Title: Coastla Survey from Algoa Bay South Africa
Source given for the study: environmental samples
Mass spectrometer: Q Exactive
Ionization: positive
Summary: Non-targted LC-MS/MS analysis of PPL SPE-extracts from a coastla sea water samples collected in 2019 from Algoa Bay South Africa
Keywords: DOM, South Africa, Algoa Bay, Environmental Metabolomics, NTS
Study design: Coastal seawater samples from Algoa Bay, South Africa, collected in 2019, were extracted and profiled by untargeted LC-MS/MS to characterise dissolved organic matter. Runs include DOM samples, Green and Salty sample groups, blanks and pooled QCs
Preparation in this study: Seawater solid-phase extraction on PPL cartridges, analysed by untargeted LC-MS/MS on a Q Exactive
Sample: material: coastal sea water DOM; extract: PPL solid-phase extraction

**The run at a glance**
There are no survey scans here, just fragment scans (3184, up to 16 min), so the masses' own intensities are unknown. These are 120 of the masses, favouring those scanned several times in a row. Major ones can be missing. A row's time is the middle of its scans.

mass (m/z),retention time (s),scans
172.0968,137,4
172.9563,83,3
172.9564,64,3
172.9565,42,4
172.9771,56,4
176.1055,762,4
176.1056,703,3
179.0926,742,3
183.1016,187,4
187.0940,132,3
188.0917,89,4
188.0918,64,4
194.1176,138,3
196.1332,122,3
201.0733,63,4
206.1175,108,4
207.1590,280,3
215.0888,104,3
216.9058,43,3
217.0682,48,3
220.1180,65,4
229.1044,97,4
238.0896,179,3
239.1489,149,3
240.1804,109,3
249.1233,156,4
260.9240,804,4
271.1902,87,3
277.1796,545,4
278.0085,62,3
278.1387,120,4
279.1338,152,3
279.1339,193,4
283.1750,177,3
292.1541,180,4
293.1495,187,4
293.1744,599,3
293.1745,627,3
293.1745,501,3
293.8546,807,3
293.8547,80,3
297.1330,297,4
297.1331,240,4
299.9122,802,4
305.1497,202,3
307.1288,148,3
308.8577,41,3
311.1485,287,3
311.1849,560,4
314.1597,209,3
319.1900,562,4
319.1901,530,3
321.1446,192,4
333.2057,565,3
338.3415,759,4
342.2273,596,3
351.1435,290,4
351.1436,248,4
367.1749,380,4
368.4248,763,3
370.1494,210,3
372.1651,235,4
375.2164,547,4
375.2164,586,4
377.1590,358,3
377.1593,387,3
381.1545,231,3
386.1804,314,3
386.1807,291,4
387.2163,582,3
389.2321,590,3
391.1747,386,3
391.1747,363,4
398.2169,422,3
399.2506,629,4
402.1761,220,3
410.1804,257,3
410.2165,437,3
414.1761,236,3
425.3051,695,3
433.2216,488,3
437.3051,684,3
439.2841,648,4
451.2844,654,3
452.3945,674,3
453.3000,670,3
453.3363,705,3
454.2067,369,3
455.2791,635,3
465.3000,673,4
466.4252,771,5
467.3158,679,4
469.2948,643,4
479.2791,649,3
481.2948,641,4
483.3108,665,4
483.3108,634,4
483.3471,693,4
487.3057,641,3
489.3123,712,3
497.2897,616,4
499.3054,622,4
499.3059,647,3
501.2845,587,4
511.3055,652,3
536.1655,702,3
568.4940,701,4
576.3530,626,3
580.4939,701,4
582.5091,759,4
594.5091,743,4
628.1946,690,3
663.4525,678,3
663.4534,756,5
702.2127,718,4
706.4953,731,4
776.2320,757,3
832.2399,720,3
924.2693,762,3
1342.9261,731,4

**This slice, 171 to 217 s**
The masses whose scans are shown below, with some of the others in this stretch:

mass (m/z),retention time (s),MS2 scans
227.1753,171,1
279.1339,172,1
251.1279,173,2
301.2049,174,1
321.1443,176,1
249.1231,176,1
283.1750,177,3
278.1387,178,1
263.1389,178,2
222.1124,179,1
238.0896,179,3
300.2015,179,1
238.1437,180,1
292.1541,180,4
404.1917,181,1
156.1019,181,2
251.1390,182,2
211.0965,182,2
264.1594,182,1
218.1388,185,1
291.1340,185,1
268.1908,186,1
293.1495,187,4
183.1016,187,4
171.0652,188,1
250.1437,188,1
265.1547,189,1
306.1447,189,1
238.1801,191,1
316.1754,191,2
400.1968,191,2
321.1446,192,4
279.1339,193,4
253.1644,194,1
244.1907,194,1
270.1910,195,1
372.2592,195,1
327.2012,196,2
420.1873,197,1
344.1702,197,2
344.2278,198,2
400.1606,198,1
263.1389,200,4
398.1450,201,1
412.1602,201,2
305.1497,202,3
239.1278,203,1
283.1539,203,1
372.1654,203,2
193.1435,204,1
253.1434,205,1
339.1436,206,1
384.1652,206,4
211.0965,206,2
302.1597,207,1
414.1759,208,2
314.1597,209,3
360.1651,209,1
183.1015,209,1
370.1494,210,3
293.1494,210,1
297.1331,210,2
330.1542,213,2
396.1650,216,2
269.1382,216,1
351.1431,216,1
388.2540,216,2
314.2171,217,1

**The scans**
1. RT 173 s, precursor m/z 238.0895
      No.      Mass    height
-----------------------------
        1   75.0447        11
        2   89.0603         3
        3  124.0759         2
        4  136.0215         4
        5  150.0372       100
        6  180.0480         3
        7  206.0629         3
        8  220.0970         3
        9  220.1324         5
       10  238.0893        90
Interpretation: Tentative formulas, best first: C12H16NO2S+, score 0.83. The first would be C12H15NO2S as [M+H]+. Under C12H16NO2S+: peaks explained: 150.0372 C8H8NS+, 136.0215 C7H6NS+, 75.0447 C3H7O2+.

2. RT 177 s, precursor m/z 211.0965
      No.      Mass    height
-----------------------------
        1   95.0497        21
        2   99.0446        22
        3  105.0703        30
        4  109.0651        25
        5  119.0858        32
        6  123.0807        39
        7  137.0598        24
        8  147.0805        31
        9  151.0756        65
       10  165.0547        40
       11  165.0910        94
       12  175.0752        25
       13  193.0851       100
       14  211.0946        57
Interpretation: Losses from the precursor: CH2O2 to 165.0910, C2H6O to 165.0547, C2H4O2 to 151.0756, CH2O2 + H2O to 147.0805. By mass alone: 151.0756 C9H11O2+, 137.0598 C8H9O2+, 119.0858 C9H11+, 109.0651 C7H9O+, 105.0703 C8H9+, 99.0446 C5H7O2+, 95.0497 C6H7O+.

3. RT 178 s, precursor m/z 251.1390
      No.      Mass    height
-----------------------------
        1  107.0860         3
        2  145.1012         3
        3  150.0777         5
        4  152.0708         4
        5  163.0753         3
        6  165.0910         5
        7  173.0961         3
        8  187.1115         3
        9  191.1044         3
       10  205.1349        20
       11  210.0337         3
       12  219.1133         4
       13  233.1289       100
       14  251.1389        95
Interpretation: C13H19N2O3+; most likely C13H18N2O3 as [M+H]+. No structure assigned. (p = 0.83).
Annotated peaks:
  152.0708 C8H10NO2+ (loss of C5H9NO)
  165.0910 C10H13O2+ (loss of C3H6N2O)
  233.1289 C13H17N2O2+ (loss of H2O)
  251.1389 C13H19N2O3+ (precursor)

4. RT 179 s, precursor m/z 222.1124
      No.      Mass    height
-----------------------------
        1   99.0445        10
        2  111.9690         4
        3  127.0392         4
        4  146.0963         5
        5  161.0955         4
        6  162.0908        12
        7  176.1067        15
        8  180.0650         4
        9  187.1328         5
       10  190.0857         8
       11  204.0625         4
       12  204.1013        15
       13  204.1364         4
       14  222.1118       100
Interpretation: Ion formula C12H16NO3+; adduct and structure open. (p = 0.99).
Annotated peaks:
  99.0445 C5H7O2+ (loss of C7H9NO)
  127.0392 C6H7O3+ (loss of C6H9N)
  146.0963 C10H12N+ (loss of C2H4O3)
  162.0908 C10H12NO+ (loss of C2H4O2)
  176.1067 C11H14NO+ (loss of CH2O2)
  180.0650 C9H10NO3+ (loss of C3H6)
  190.0857 C11H12NO2+ (loss of CH4O)
  204.1013 C12H14NO2+ (loss of H2O)
  222.1118 C12H16NO3+ (precursor)

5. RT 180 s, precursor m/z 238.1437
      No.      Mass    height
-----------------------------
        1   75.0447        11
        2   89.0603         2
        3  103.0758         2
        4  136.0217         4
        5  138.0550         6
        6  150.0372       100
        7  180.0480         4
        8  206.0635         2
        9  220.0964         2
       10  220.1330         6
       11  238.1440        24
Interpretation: Ion formula C13H20NO3+; adduct and structure open. This scan alone may not settle the call.

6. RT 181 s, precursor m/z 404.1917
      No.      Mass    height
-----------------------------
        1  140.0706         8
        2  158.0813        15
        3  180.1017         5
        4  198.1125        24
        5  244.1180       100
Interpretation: Tentative formulas, best first: C18H30NO9+, score 0.69. The first would be C18H26O9 as [M+NH4]+. Under C18H30NO9+: peaks explained: 244.1180 C11H18NO5+, 198.1125 C10H16NO3+, 180.1017 C10H14NO2+, 158.0813 C7H12NO3+.

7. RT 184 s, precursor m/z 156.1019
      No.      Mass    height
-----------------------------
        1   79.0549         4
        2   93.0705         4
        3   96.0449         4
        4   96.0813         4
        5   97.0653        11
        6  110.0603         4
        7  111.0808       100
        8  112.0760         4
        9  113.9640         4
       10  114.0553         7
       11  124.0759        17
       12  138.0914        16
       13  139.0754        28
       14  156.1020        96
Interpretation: Ion formula C8H14NO2+; adduct and structure open. (p = 1.00).
Annotated peaks:
  79.0549 C6H7+ (loss of C2H7NO2)
  93.0705 C7H9+ (loss of CH5NO2)
  97.0653 C6H9O+ (loss of C2H5NO)
  111.0808 C7H11O+ (loss of CH3NO)
  112.0760 C6H10NO+ (loss of C2H4O)
  114.0553 C5H8NO2+ (loss of C3H6)
  124.0759 C7H10NO+ (loss of CH4O)
  138.0914 C8H12NO+ (loss of H2O)
  139.0754 C8H11O2+ (loss of NH3)
  156.1020 C8H14NO2+ (precursor)

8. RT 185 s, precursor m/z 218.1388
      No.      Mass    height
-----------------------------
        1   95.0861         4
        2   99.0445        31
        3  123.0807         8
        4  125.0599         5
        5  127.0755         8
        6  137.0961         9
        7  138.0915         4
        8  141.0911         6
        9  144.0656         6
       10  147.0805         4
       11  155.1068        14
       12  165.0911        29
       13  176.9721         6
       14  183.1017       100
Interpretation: C10H20NO4+; most likely C10H16O4 as [M+NH4]+. No structure assigned. (p = 0.97).
Annotated peaks:
  95.0861 C7H11+ (loss of C3H9NO4)
  99.0445 C5H7O2+ (loss of C5H13NO2)
  125.0599 C7H9O2+
  127.0755 C7H11O2+ (loss of C3H9NO2)
  137.0961 C9H13O+
  141.0911 C8H13O2+ (loss of C2H7NO2)
  147.0805 C10H11O+
  155.1068 C9H15O2+ (loss of CH5NO2)
  165.0911 C10H13O2+ (loss of 2 H2O + NH3)
  183.1017 C10H15O3+ (loss of H2O + NH3)
Structure candidates for C10H16O4 [M+NH4]+, most likely first:
  6,9-dioxo-decanoic acid, CC(=O)CCC(=O)CCCCC(=O)O, p=0.44
  not listed, p=0.56

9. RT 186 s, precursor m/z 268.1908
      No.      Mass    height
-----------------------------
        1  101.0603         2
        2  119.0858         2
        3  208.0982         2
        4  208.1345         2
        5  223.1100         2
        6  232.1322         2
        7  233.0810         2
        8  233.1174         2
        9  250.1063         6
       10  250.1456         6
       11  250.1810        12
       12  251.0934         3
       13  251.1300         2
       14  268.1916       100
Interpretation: C15H26NO3+; most likely C15H25NO3 as [M+H]+. No structure assigned.

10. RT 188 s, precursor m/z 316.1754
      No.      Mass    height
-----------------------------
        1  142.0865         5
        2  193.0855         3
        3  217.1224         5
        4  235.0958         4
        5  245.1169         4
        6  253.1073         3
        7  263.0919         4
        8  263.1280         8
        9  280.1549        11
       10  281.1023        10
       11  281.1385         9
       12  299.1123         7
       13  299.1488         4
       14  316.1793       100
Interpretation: Losses from the precursor: NH3 to 299.1488, H2O + NH3 to 281.1385, 2 H2O to 280.1549. By mass alone: 142.0865 C7H12NO2+.

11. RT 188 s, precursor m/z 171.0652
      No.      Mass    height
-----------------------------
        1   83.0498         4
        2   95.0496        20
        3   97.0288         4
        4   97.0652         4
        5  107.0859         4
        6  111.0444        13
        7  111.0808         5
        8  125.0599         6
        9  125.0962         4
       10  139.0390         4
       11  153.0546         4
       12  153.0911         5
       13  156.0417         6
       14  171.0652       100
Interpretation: Ion formula C8H11O4+; adduct and structure open. (p = 1.00).
Annotated peaks:
  83.0498 C5H7O+ (loss of C3H4O3)
  95.0496 C6H7O+ (loss of C2H4O3)
  97.0288 C5H5O2+ (loss of C3H6O2)
  97.0652 C6H9O+ (loss of C2H2O3)
  111.0444 C6H7O2+ (loss of C2H4O2)
  125.0599 C7H9O2+ (loss of CH2O2)
  139.0390 C7H7O3+ (loss of CH4O)
  153.0546 C8H9O3+ (loss of H2O)
  156.0417 C7H8O4+•
  171.0652 C8H11O4+ (precursor)

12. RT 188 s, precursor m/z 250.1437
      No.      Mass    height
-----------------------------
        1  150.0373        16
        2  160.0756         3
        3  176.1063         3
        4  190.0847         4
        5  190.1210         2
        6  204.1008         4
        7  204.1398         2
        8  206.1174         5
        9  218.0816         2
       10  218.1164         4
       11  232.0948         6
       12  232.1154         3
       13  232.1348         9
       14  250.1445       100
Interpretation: Best ion formula, uncertain: C14H20NO3+.

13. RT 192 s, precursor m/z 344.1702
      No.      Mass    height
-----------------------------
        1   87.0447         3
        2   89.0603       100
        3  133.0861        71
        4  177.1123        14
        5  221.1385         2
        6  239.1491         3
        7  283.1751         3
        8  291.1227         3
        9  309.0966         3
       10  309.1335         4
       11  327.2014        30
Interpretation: C16H26NO7+; most likely C16H22O7 as [M+NH4]+. No structure assigned. (p = 0.91).
Annotated peaks:
  89.0603 C4H9O2+
  177.1123 C8H17O4+ (loss of C8H9NO3)

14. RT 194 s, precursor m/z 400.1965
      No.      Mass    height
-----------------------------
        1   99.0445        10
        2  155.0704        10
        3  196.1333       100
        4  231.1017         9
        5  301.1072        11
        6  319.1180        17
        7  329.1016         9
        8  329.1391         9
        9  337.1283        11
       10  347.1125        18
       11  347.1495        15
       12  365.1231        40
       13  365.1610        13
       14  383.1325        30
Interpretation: Losses from the precursor: H2O + NH3 to 365.1610. By mass alone: 155.0704 C8H11O3+, 99.0445 C5H7O2+.

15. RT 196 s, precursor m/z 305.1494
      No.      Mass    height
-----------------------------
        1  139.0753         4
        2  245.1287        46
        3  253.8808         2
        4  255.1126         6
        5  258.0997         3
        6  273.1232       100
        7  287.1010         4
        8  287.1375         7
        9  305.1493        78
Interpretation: C16H21N2O4+; most likely C16H20N2O4 as [M+H]+. No structure assigned. (p = 0.93).
Annotated peaks:
  245.1287 C14H17N2O2+ (loss of C2H4O2)
  255.1126 C15H15N2O2+
  273.1232 C15H17N2O3+ (loss of CH4O)
  305.1493 C16H21N2O4+ (precursor)
Structure candidates for C16H20N2O4 [M+H]+, most likely first:
  Tomaymycin, CC=C1CC2C(OC)Nc3cc(O)c(OC)cc3C(=O)N2C1, p=0.39
  not listed, p=0.61

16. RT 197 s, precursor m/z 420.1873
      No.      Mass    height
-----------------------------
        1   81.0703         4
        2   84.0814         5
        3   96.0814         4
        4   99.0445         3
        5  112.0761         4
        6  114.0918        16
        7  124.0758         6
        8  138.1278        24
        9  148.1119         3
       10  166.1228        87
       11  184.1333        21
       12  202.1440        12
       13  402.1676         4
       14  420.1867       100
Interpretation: Tentative formulas, best first: C18H30NO10+, score 0.28. By mass alone: 166.1228 C10H16NO+, 138.1278 C9H16N+, 124.0758 C7H10NO+, 114.0918 C6H12NO+, 112.0761 C6H10NO+.

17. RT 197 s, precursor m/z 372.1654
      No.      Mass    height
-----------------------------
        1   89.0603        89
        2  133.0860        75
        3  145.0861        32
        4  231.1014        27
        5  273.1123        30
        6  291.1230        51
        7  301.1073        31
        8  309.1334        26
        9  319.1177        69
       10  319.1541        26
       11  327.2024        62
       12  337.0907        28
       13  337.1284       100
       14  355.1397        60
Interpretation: C17H26NO8+; most likely C17H22O8 as [M+NH4]+. No structure assigned. (p = 0.95).
Annotated peaks:
  89.0603 C4H9O2+
  231.1014 C14H15O3+
  273.1123 C16H17O4+
  291.1230 C16H19O5+
  301.1073 C17H17O5+
  309.1334 C16H21O6+ (loss of CH5NO2)
  319.1177 C17H19O6+ (loss of 2 H2O + NH3)
  337.1284 C17H21O7+ (loss of H2O + NH3)
  355.1397 C17H23O8+ (loss of NH3)

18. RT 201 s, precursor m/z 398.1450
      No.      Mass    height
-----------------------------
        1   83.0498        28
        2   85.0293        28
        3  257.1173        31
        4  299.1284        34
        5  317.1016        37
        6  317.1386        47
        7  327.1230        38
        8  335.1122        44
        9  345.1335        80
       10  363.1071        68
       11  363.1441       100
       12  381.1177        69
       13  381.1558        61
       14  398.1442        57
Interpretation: Ion formula C18H24NO9+; adduct and structure open. (p = 0.95).
Annotated peaks:
  83.0498 C5H7O+
  85.0293 C4H5O2+
  257.1173 C16H17O3+ (loss of C2H7NO6)
  317.1016 C17H17O6+
  335.1122 C17H19O7+ (loss of CH5NO2)
  363.1071 C18H19O8+ (loss of H2O + NH3)
  381.1177 C18H21O9+ (loss of NH3)
  398.1442 C18H24NO9+ (precursor)

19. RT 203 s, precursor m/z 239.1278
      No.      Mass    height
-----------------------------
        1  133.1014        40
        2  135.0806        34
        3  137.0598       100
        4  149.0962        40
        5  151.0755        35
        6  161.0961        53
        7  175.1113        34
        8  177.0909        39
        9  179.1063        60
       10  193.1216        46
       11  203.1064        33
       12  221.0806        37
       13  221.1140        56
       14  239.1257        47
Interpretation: C13H19O4+; most likely C13H18O4 as [M+H]+. No structure assigned. (p = 0.82).
Annotated peaks:
  137.0598 C8H9O2+ (loss of C5H10O2)
  151.0755 C9H11O2+ (loss of C4H8O2)
  177.0909 C11H13O2+ (loss of C2H6O2)
  179.1063 C11H15O2+ (loss of C2H4O2)
  193.1216 C12H17O2+ (loss of CH2O2)
  203.1064 C13H15O2+ (loss of 2 H2O)
  239.1257 C13H19O4+ (precursor)

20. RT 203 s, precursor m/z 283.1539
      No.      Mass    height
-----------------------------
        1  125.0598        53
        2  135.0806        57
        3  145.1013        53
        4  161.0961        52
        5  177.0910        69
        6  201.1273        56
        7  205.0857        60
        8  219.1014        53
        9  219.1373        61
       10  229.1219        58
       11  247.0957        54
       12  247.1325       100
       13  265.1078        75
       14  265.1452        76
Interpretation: C15H23O5+; most likely C15H22O5 as [M+H]+. No structure assigned. (p = 1.00).
Annotated peaks:
  125.0598 C7H9O2+ (loss of C8H14O3)
  177.0910 C11H13O2+ (loss of C4H10O3)
  201.1273 C14H17O+
  205.0857 C12H13O3+
  219.1014 C13H15O3+
  219.1373 C14H19O2+ (loss of CH2O2 + H2O)
  229.1219 C15H17O2+ (loss of 3 H2O)
  247.1325 C15H19O3+ (loss of 2 H2O)
Structure candidates for C15H22O5 [M+H]+, most likely first:
  artemisinin, CC1CCC2C(C)C(=O)OC3OC4(C)CCC1C32OO4, p=0.45
  CC1CCC2C(C)C(=O)OC23C2OOC(C)(CCC13)O2, p=0.12
  Mitibetaimol E, CC1(C)C=CC(=O)C2(C)OC2C(O)CC2(C)OC2C1O, p=0.08
  CCC1C(=O)OC2OC3(C)CCC4CCCC1C42OO3, p=0.06
  not listed, p=0.29

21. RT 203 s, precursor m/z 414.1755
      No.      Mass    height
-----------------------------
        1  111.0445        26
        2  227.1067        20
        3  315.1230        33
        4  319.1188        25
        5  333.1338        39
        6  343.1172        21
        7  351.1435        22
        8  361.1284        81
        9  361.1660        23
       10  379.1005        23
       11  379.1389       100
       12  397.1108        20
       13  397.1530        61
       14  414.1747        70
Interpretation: C19H28NO9+; most likely C19H24O9 as [M+NH4]+. No structure assigned. (p = 0.93).
Annotated peaks:
  111.0445 C6H7O2+
  227.1067 C15H15O2+
  315.1230 C18H19O5+
  319.1188 C17H19O6+
  333.1338 C18H21O6+
  343.1172 C19H19O6+
  351.1435 C18H23O7+ (loss of CH5NO2)
  361.1284 C19H21O7+ (loss of 2 H2O + NH3)
  379.1389 C19H23O8+ (loss of H2O + NH3)
  414.1747 C19H28NO9+ (precursor)

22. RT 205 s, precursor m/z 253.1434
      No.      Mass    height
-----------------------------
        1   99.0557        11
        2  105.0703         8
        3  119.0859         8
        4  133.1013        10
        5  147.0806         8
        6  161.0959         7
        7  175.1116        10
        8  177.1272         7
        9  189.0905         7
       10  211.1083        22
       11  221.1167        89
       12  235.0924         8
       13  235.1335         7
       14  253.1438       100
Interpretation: C14H21O4+; most likely C14H20O4 as [M+H]+. No structure assigned. (p = 0.83).
Annotated peaks:
  105.0703 C8H9+ (loss of C6H12O4)
  119.0859 C9H11+ (loss of C5H10O4)
  147.0806 C10H11O+ (loss of C4H10O3)
  177.1272 C12H17O+ (loss of C2H4O3)
  189.0905 C12H13O2+
  221.1167 C13H17O3+ (loss of CH4O)
  235.1335 C14H19O3+ (loss of H2O)
  253.1438 C14H21O4+ (precursor)
Structure candidates for C14H20O4 [M+H]+, most likely first:
  CC1CCC2CC(=O)OC3OC4(C)CCC1C23O4, p=0.05
  COC(=O)CC1=CCC2C(CC1C)OC(=O)C2C, p=0.05
  not listed, p=0.90

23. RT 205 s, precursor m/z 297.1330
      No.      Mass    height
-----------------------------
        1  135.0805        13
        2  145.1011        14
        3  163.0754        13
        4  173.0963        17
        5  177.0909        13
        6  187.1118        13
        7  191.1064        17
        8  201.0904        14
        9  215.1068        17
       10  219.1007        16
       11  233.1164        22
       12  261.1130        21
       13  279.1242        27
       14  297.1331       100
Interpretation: C15H21O6+; most likely C15H20O6 as [M+H]+. No structure assigned. (p = 0.94).
Annotated peaks:
  163.0754 C10H11O2+ (loss of C5H10O4)
  177.0909 C11H13O2+ (loss of C4H8O4)
  191.1064 C12H15O2+ (loss of C3H6O4)
  201.0904 C13H13O2+
  215.1068 C14H15O2+
  261.1130 C15H17O4+ (loss of 2 H2O)
  297.1331 C15H21O6+ (precursor)

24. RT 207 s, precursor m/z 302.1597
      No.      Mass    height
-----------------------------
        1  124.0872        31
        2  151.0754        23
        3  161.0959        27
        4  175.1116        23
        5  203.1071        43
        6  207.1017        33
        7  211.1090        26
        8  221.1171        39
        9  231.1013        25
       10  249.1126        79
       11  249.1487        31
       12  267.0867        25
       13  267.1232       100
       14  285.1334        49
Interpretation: C14H24NO6+; most likely C14H20O6 as [M+NH4]+. No structure assigned. (p = 0.93).
Annotated peaks:
  151.0754 C9H11O2+ (loss of C5H13NO4)
  203.1071 C13H15O2+
  207.1017 C12H15O3+
  221.1171 C13H17O3+
  231.1013 C14H15O3+
  249.1126 C14H17O4+ (loss of 2 H2O + NH3)
  267.1232 C14H19O5+ (loss of H2O + NH3)
  285.1334 C14H21O6+ (loss of NH3)

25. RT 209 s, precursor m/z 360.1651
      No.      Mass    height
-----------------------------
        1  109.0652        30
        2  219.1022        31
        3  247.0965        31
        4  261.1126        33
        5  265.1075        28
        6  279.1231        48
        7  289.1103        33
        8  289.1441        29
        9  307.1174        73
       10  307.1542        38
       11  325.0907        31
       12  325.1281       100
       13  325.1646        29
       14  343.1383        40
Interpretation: C16H26NO8+; most likely C16H22O8 as [M+NH4]+. No structure assigned. (p = 0.93).
Annotated peaks:
  109.0652 C7H9O+
  219.1022 C13H15O3+
  247.0965 C14H15O4+
  261.1126 C15H17O4+
  265.1075 C14H17O5+
  279.1231 C15H19O5+
  307.1174 C16H19O6+ (loss of 2 H2O + NH3)
  325.1281 C16H21O7+ (loss of H2O + NH3)
  343.1383 C16H23O8+ (loss of NH3)

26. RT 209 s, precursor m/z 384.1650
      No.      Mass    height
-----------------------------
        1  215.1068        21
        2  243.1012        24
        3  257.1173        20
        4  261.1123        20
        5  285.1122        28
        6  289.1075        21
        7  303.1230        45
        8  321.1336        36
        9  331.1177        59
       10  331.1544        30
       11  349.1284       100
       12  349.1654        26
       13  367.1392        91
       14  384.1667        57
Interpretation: Ion formula C18H26NO8+; adduct and structure open. (p = 1.00).
Annotated peaks:
  215.1068 C14H15O2+ (loss of C4H11NO6)
  243.1012 C15H15O3+
  257.1173 C16H17O3+
  261.1123 C15H17O4+ (loss of C3H9NO4)
  285.1122 C17H17O4+
  289.1075 C16H17O5+
  303.1230 C17H19O5+
  321.1336 C17H21O6+ (loss of CH5NO2)
  331.1177 C18H19O6+ (loss of 2 H2O + NH3)
  349.1284 C18H21O7+ (loss of H2O + NH3)
  367.1392 C18H23O8+ (loss of NH3)
  384.1667 C18H26NO8+ (precursor)

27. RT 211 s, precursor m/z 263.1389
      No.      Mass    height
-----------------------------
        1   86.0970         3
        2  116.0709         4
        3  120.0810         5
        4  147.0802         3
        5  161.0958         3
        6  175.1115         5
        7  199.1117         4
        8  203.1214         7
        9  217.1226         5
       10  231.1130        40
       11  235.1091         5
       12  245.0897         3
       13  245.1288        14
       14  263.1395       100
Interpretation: Ion formula C14H19N2O3+; adduct and structure open. (p = 0.98).
Annotated peaks:
  86.0970 C5H12N+ (loss of C9H7NO3)
  116.0709 C5H10NO2+ (loss of C9H9NO)
  120.0810 C8H10N+ (loss of C6H9NO3)
  147.0802 C10H11O+ (loss of C4H8N2O2)
  231.1130 C13H15N2O2+ (loss of CH4O)
  245.1288 C14H17N2O2+ (loss of H2O)
  263.1395 C14H19N2O3+ (precursor)

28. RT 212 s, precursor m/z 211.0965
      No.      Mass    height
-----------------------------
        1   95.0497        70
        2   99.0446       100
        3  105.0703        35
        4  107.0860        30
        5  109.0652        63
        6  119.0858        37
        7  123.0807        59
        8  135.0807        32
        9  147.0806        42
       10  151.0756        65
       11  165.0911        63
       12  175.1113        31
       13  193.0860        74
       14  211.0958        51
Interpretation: C11H15O4+; most likely C11H14O4 as [M+H]+. No structure assigned. (p = 0.83).
Annotated peaks:
  95.0497 C6H7O+ (loss of C5H8O3)
  99.0446 C5H7O2+ (loss of C6H8O2)
  105.0703 C8H9+ (loss of C3H6O4)
  107.0860 C8H11+ (loss of C3H4O4)
  109.0652 C7H9O+ (loss of C4H6O3)
  119.0858 C9H11+ (loss of C2H4O4)
  147.0806 C10H11O+ (loss of CH2O2 + H2O)
  151.0756 C9H11O2+ (loss of C2H4O2)
  165.0911 C10H13O2+ (loss of CH2O2)
  193.0860 C11H13O3+ (loss of H2O)
  211.0958 C11H15O4+ (precursor)

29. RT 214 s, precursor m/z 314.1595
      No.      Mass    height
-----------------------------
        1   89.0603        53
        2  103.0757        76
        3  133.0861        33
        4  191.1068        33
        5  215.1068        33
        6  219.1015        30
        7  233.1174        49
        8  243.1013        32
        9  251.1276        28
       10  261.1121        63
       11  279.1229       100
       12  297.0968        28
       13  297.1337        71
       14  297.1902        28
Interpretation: Comes out with scan 23, and the two masses fit one molecule, C15H20O6, as [M+H]+ there and [M+NH4]+ here. So this ion is probably C15H24NO6+.
Annotated peaks:
  89.0603 C4H9O2+
  103.0757 C5H11O2+
  191.1068 C12H15O2+ (loss of C3H9NO4)
  215.1068 C14H15O2+
  219.1015 C13H15O3+
  233.1174 C14H17O3+
  243.1013 C15H15O3+
  251.1276 C14H19O4+ (loss of CH5NO2)
  261.1121 C15H17O4+ (loss of 2 H2O + NH3)
  279.1229 C15H19O5+ (loss of H2O + NH3)
  297.1337 C15H21O6+ (loss of NH3)

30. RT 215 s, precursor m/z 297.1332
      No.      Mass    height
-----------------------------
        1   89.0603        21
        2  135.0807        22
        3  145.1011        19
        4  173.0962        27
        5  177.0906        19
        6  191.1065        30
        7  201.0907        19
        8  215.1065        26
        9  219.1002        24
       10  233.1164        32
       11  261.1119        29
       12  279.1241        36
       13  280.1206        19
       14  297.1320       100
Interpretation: Ion formula C15H21O6+; adduct and structure open. (p = 1.00).
Annotated peaks:
  89.0603 C4H9O2+
  177.0906 C11H13O2+ (loss of C4H8O4)
  191.1065 C12H15O2+ (loss of C3H6O4)
  201.0907 C13H13O2+
  215.1065 C14H15O2+
  261.1119 C15H17O4+ (loss of 2 H2O)
  279.1241 C15H19O5+ (loss of H2O)
  297.1320 C15H21O6+ (precursor)

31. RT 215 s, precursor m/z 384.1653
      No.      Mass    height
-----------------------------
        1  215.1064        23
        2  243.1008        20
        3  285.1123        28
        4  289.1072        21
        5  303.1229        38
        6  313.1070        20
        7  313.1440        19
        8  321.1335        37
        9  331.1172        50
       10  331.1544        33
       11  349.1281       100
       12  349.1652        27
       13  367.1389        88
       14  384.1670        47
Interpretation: C18H26NO8+; most likely C18H22O8 as [M+NH4]+. No structure assigned. (p = 0.96).
Annotated peaks:
  215.1064 C14H15O2+ (loss of C4H11NO6)
  285.1123 C17H17O4+
  289.1072 C16H17O5+
  303.1229 C17H19O5+
  313.1070 C18H17O5+
  321.1335 C17H21O6+ (loss of CH5NO2)
  331.1172 C18H19O6+ (loss of 2 H2O + NH3)
  349.1281 C18H21O7+ (loss of H2O + NH3)
  367.1389 C18H23O8+ (loss of NH3)
  384.1670 C18H26NO8+ (precursor)

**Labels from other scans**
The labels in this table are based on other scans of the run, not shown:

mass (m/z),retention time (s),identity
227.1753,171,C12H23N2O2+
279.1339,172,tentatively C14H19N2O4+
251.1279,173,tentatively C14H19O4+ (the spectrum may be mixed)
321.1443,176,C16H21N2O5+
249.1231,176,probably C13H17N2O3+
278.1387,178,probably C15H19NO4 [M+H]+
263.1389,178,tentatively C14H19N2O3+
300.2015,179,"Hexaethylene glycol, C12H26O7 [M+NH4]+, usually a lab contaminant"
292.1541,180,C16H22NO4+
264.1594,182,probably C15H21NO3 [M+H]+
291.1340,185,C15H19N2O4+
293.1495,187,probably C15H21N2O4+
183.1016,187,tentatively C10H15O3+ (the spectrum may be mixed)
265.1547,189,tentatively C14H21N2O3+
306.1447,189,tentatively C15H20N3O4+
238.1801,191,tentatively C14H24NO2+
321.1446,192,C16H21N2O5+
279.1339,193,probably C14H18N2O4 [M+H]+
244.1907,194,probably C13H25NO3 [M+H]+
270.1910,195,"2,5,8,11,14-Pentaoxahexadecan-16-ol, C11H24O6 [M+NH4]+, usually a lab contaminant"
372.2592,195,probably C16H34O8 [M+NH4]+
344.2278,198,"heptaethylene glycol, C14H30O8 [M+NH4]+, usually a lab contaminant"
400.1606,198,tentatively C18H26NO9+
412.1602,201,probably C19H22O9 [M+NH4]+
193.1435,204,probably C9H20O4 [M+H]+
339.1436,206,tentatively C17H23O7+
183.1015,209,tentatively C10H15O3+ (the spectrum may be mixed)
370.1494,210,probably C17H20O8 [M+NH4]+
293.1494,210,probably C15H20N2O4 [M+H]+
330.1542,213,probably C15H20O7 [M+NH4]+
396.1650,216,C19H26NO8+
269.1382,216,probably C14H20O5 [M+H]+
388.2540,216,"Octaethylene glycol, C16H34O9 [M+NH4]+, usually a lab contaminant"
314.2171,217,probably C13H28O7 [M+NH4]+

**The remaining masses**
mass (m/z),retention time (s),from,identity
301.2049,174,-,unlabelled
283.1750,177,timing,"probably [M+H]+ of the molecule that gives 300.2015 (Hexaethylene glycol), usually a lab contaminant"
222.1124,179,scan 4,C12H16NO3+
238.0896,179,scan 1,unlabelled
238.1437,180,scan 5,probably C13H20NO3+
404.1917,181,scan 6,unlabelled
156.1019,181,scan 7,C8H14NO2+
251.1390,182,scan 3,probably C13H18N2O3 [M+H]+
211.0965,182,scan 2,unlabelled
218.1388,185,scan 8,probably C10H16O4 [M+NH4]+
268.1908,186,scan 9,probably C15H25NO3 [M+H]+
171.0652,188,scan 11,C8H11O4+
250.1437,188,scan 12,tentatively C14H20NO3+
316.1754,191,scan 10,unlabelled
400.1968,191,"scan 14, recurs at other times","unlabelled (perhaps background, or a peak's tail)"
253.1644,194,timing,"probably [M+H]+ of the molecule that gives 270.1910 (2,5,8,11,14-Pentaoxahexadecan-16-ol), usually a lab contaminant"
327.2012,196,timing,"probably [M+H]+ of the molecule that gives 344.2278 (heptaethylene glycol), usually a lab contaminant"
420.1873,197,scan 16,unlabelled
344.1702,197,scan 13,probably C16H22O7 [M+NH4]+
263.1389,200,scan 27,C14H19N2O3+
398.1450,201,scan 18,C18H24NO9+
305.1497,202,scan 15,probably C16H20N2O4 [M+H]+
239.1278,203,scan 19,probably C13H18O4 [M+H]+
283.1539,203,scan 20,probably C15H22O5 [M+H]+
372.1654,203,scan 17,probably C17H22O8 [M+NH4]+
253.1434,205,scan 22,probably C14H20O4 [M+H]+
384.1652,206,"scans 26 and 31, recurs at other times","probably C18H22O8 [M+NH4]+ (perhaps background, or a peak's tail)"
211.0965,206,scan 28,probably C11H14O4 [M+H]+
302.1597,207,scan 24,probably C14H20O6 [M+NH4]+
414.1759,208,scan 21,probably C19H24O9 [M+NH4]+
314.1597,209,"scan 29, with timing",probably [M+NH4]+ of the molecule that gives 297.1331 (C15H20O6)
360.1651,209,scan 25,probably C16H22O8 [M+NH4]+
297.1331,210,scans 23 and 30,probably C15H20O6 [M+H]+
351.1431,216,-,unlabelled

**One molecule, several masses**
- At 179 s, 2 masses probably come from one molecule, Hexaethylene glycol (C12H26O7), usually a lab contaminant: 300.2015 [M+NH4]+ and 283.1750 [M+H]+.
- At 195 s, 2 masses probably come from one molecule, 2,5,8,11,14-Pentaoxahexadecan-16-ol (C11H24O6), usually a lab contaminant: 270.1910 [M+NH4]+ and 253.1644 [M+H]+.
- At 198 s, 2 masses probably come from one molecule, heptaethylene glycol (C14H30O8), usually a lab contaminant: 344.2278 [M+NH4]+ and 327.2012 [M+H]+.
- At 210 s, 2 masses probably come from one molecule, C15H20O6: 297.1331 [M+H]+ and 314.1597 [M+NH4]+.